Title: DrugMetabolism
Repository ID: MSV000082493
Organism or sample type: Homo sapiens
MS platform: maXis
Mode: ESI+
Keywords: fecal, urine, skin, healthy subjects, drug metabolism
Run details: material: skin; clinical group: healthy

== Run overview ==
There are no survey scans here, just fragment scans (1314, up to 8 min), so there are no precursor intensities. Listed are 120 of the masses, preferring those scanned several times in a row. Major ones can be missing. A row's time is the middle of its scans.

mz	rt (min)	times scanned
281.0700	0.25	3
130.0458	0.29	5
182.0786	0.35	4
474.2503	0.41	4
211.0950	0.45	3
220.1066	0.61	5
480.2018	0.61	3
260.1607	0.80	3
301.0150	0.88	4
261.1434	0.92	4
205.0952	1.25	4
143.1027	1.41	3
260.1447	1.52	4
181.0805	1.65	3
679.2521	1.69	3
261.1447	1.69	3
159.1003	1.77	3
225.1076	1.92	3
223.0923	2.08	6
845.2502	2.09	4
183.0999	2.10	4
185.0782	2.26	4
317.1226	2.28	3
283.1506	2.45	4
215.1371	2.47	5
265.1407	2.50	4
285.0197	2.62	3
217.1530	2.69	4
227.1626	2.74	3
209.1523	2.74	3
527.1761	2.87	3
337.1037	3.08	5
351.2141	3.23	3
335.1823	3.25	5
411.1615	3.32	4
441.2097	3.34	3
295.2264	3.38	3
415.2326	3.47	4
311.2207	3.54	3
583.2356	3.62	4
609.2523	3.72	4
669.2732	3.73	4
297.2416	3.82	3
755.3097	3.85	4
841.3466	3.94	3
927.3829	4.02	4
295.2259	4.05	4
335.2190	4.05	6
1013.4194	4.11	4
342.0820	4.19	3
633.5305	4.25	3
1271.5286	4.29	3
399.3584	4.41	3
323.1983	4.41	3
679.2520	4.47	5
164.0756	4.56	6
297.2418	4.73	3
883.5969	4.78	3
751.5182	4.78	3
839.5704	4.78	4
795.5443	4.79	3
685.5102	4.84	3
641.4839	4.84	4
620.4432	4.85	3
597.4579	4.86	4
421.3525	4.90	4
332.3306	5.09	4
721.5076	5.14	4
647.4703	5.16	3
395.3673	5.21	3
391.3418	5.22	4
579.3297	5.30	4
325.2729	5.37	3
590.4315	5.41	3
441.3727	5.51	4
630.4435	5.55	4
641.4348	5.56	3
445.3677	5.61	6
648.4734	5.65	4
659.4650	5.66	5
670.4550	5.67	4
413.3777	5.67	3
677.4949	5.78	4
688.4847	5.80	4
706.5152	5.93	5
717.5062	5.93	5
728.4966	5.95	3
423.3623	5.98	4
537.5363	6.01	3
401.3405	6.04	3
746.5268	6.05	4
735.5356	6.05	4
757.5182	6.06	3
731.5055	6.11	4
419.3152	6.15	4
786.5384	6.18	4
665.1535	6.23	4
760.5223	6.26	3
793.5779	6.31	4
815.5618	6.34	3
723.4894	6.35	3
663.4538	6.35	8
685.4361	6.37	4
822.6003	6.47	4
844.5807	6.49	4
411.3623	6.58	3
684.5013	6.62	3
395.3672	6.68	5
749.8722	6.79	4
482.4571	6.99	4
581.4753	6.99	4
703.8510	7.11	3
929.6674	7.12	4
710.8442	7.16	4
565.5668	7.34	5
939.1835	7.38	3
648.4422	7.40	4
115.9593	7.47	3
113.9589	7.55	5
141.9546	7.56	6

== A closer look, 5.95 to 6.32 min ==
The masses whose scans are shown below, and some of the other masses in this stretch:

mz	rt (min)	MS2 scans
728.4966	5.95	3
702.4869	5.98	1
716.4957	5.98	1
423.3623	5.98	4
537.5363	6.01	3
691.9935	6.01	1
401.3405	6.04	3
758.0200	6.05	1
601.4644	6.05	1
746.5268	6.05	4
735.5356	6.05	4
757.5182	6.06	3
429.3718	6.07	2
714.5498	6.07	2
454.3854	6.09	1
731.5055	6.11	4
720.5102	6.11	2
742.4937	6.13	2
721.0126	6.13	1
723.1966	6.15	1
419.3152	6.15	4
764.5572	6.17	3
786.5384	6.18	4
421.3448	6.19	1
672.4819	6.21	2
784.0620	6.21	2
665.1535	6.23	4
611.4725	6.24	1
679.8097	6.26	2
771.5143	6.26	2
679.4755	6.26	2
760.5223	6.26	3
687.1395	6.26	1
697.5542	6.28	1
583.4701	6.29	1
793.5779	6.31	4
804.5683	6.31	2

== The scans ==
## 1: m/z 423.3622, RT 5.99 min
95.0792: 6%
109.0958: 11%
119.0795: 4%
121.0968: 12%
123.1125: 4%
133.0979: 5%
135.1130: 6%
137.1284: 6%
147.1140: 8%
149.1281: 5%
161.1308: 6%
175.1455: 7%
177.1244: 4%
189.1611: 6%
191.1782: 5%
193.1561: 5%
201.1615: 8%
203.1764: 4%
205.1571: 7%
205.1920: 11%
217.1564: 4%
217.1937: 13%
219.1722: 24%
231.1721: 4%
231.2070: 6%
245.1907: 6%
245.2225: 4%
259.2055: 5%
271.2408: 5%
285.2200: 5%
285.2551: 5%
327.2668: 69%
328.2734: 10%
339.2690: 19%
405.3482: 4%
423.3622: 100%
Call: C30H47O+; most likely C30H46O as [M+H]+. No structure assigned.
Fragment ions: m/z 423.3622 precursor; m/z 405.3482 C30H45+; m/z 339.2690 C24H35O+; m/z 327.2668 C23H35O+; m/z 285.2551 C21H33+; m/z 285.2200 C20H29O+; m/z 271.2408 C20H31+; m/z 259.2055 C18H27O+; m/z 245.1907 C17H25O+; m/z 231.1721 C16H23O+; m/z 219.1722 C15H23O+; m/z 217.1937 C16H25+; m/z 217.1564 C15H21O+; m/z 205.1920 C15H25+; m/z 205.1571 C14H21O+; m/z 203.1764 C15H23+; m/z 201.1615 C15H21+; m/z 193.1561 C13H21O+; m/z 191.1782 C14H23+; m/z 189.1611 C14H21+; m/z 175.1455 C13H19+; m/z 161.1308 C12H17+

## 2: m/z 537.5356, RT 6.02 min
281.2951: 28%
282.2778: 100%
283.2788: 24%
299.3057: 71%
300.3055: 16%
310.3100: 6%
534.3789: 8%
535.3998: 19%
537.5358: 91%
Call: Tentatively N-[2-(hexadecanoylamino)ethyl]hexadecanamide, CCCCCCCCCCCCCCCC(=O)NCCNC(=O)CCCCCCCCCCCCCCC or a related isomer (C34H68N2O2, [M+H]+). Class: Fatty Acyls.
Fragment ions: m/z 537.5358 precursor; m/z 310.3100 C20H40NO+; m/z 299.3057 C18H39N2O+; m/z 282.2778 C18H36NO+; m/z 281.2951 C18H37N2+

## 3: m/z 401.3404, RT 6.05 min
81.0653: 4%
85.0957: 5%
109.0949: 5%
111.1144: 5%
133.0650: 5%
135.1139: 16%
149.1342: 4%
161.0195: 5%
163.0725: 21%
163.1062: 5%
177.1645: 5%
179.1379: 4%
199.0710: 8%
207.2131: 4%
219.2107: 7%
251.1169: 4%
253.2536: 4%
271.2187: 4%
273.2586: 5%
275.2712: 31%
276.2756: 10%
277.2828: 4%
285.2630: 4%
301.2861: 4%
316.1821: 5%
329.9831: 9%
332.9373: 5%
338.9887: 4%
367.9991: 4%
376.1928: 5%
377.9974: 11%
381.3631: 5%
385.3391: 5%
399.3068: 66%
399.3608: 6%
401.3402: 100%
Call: Tentative composition C27H45O2+. This scan alone may not settle the call.

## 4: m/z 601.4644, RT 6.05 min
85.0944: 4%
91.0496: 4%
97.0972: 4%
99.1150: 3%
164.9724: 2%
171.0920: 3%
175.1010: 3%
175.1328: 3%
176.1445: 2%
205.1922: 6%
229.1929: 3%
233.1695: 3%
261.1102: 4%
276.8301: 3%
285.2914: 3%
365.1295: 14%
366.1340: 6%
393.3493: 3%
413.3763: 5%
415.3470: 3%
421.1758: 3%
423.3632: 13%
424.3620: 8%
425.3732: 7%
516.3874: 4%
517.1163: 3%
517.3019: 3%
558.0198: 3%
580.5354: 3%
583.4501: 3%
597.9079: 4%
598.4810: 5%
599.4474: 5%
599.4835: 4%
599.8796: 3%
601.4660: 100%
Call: Tentative composition C32H66NaO8+. Another ion of the same compound would help confirm this.

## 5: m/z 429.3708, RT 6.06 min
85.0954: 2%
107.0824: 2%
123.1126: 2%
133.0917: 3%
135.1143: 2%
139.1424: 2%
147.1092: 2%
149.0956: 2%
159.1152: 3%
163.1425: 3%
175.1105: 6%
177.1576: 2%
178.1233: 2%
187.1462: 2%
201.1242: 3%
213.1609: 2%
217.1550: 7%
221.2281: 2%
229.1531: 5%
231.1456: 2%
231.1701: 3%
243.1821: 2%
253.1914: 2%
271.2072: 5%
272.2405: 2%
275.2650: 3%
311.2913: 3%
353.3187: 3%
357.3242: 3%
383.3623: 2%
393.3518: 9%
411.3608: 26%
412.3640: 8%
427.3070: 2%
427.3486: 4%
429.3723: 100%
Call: Tentative composition C29H49O2+.
Fragment ions: m/z 429.3723 precursor; m/z 411.3608 C29H47O+; m/z 393.3518 C29H45+; m/z 383.3623 C28H47+; m/z 353.3187 C26H41+; m/z 311.2913 C20H39O2+; m/z 271.2072 C19H27O+; m/z 213.1609 C16H21+; m/z 187.1462 C14H19+; m/z 175.1105 C12H15O+; m/z 159.1152 C12H15+; m/z 149.0956 C10H13O+

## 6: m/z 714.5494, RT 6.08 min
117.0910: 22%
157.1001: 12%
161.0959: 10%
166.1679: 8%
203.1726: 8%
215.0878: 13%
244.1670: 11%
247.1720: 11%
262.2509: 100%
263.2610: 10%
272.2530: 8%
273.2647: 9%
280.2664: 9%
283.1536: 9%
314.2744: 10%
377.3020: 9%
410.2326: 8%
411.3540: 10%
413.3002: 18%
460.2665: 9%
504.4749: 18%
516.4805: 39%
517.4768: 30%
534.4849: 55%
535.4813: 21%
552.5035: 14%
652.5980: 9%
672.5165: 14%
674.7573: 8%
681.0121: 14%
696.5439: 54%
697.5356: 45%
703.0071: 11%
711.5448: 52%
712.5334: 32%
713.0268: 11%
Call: Probably HexCer 34:2;O3, C40H75NO9, as [M+H]+.
Fragment ions: m/z 696.5439 C40H74NO8+; m/z 535.4813 C38H63O+; m/z 534.4849 C34H64NO3+; m/z 516.4805 C34H62NO2+; m/z 504.4749 C33H62NO2+; m/z 410.2326 C18H36NO9+; m/z 377.3020 C24H41O3+; m/z 283.1536 C15H23O5+; m/z 262.2509 C18H32N+; m/z 244.1670 C16H22NO+; m/z 161.0959 C11H13O+; m/z 157.1001 C12H13+; m/z 117.0910 C6H13O2+

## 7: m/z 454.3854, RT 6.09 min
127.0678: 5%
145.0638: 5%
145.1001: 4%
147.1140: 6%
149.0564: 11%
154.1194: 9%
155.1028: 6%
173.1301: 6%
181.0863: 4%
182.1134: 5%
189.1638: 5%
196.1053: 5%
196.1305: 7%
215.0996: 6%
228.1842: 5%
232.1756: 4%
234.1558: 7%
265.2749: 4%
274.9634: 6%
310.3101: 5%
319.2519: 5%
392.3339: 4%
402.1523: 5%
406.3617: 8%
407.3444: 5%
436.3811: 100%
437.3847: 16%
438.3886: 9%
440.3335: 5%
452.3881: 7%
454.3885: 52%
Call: Tentative composition C27H52NO4+. This scan alone may not settle the call.
Fragment ions: m/z 454.3885 precursor; m/z 436.3811 C27H50NO3+; m/z 310.3101 C20H40NO+; m/z 196.1305 C11H18NO2+; m/z 189.1638 C14H21+; m/z 181.0863 C10H13O3+; m/z 173.1301 C13H17+; m/z 145.1001 C11H13+; m/z 145.0638 C10H9O+

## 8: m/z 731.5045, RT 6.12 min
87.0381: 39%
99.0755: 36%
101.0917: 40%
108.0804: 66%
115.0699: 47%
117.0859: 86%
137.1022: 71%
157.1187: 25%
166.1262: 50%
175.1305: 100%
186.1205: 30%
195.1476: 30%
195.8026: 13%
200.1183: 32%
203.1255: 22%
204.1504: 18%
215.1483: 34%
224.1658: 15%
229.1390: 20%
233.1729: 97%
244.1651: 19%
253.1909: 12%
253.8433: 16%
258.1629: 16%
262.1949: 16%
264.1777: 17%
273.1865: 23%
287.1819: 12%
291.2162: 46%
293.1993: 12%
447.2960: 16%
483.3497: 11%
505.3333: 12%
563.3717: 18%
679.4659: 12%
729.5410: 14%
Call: Tentative composition C41H73NaO7P+. Another ion of the same compound would help confirm this. Much of the strong signal is not assigned to this ion.

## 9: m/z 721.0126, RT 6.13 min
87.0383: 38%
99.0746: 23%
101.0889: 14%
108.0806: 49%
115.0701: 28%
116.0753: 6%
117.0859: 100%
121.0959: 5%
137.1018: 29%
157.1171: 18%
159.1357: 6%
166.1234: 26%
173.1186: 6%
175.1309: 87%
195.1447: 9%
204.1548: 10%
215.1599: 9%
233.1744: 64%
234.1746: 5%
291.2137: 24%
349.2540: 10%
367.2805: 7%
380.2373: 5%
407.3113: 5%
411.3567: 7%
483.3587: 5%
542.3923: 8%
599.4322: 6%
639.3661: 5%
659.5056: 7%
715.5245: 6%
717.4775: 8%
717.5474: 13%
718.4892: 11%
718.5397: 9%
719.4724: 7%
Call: Fragments with one fitting formula: 166.1234 C10H16NO+, 108.0806 C7H10N+. Formula: undetermined. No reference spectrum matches.

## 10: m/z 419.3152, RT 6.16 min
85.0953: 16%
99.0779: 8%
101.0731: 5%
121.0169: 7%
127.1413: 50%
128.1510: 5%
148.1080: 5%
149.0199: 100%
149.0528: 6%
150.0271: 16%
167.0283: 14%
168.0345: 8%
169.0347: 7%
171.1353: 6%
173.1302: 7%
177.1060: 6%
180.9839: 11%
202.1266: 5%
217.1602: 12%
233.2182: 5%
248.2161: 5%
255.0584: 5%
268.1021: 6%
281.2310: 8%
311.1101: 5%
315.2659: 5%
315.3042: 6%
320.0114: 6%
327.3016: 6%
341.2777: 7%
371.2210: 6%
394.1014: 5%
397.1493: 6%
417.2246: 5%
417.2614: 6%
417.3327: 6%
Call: Tentative composition C26H43O4+. Much of the strong signal is not assigned to this ion.

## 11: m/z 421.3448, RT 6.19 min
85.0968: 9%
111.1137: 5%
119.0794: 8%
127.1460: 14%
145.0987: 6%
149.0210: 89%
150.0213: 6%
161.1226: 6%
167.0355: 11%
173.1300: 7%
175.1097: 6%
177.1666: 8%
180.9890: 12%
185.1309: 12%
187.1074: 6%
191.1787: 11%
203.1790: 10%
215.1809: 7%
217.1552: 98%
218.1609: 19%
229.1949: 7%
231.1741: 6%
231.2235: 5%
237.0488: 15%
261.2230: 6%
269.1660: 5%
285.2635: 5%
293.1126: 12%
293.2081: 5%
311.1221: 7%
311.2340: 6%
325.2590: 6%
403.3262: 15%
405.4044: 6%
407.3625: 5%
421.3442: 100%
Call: Tentative composition C30H45O+. This scan alone may not settle the call. Much of the strong signal is not assigned to this ion.

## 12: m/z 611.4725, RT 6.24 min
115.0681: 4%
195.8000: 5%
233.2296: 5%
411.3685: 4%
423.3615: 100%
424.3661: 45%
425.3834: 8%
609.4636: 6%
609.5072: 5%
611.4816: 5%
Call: C39H63O5+; most likely C39H62O5 as [M+H]+. No structure assigned. This scan alone may not settle the call.
Fragment ions: m/z 423.3615 C30H47O+

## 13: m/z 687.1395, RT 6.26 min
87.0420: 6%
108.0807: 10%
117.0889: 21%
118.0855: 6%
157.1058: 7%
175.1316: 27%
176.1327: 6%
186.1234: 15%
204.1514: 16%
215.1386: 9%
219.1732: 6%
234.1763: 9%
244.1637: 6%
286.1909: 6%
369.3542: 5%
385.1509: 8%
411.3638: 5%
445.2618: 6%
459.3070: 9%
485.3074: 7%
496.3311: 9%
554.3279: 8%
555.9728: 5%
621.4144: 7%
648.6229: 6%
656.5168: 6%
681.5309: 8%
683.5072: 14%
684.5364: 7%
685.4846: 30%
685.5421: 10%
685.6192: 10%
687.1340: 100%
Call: Fragments with one fitting formula: 118.0855 C5H12NO2+, 108.0807 C7H10N+, 87.0420 C4H7O2+. Formula: undetermined. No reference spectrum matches.

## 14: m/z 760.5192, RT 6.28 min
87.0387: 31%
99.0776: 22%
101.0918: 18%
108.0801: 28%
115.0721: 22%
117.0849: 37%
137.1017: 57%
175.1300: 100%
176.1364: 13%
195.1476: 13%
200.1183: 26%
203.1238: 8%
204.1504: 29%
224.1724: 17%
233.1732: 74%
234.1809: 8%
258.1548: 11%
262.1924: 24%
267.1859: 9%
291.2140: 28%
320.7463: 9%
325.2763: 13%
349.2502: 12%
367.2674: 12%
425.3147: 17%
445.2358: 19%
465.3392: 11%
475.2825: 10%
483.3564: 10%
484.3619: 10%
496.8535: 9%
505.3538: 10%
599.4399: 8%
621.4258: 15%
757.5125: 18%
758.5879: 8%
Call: Tentative composition C42H76NNaO7P+. Another ion of the same compound would help confirm this.

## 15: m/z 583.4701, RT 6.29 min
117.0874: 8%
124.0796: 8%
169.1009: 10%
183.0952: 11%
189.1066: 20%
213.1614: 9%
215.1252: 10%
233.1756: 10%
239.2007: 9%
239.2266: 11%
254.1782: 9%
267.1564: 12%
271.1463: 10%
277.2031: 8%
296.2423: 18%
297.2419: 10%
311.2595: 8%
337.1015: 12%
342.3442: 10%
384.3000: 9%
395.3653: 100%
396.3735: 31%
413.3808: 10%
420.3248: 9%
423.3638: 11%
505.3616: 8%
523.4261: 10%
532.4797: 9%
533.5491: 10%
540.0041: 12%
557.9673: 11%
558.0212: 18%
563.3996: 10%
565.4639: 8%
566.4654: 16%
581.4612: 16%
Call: Tentative composition C38H63O4+. This scan alone may not settle the call.
Fragment ions: m/z 565.4639 C38H61O3+; m/z 423.3638 C30H47O+; m/z 395.3653 C29H47+; m/z 311.2595 C19H35O3+; m/z 297.2419 C18H33O3+; m/z 271.1463 C21H19+; m/z 267.1564 C15H23O4+; m/z 239.2007 C15H27O2+; m/z 233.1756 C12H25O4+; m/z 215.1252 C11H19O4+; m/z 213.1614 C16H21+; m/z 169.1009 C13H13+

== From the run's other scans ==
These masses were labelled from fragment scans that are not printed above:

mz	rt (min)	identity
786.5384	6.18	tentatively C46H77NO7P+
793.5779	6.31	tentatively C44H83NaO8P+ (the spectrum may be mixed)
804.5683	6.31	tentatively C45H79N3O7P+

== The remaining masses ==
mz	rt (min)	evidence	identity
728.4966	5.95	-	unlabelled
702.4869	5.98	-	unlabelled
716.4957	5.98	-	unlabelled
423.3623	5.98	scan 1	probably C30H46O [M+H]+
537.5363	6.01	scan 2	tentatively N-[2-(hexadecanoylamino)ethyl]hexadecanamide or an isomer, C34H68N2O2 [M+H]+, usually a lab contaminant
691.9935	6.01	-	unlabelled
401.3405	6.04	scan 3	tentatively C27H45O2+
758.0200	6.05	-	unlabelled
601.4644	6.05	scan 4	tentatively C32H66NaO8+
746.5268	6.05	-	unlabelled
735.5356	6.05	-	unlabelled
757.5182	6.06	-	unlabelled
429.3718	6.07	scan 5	tentatively C29H49O2+
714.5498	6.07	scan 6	likely HexCer 34:2;O3, C40H75NO9 [M+H]+
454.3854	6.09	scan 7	tentatively C27H52NO4+
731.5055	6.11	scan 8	tentatively C41H73NaO7P+ (the spectrum may be mixed)
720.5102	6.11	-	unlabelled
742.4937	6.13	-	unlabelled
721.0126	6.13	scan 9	unlabelled
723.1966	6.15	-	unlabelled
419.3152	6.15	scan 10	tentatively C26H43O4+ (the spectrum may be mixed)
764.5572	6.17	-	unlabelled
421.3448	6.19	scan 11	tentatively C30H45O+ (the spectrum may be mixed)
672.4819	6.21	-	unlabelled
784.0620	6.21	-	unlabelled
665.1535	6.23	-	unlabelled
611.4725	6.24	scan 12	probably C39H62O5 [M+H]+
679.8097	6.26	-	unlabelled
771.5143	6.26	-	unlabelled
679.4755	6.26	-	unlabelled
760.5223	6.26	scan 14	tentatively C42H76NNaO7P+
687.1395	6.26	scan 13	unlabelled
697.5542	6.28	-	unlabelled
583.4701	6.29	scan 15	tentatively C38H63O4+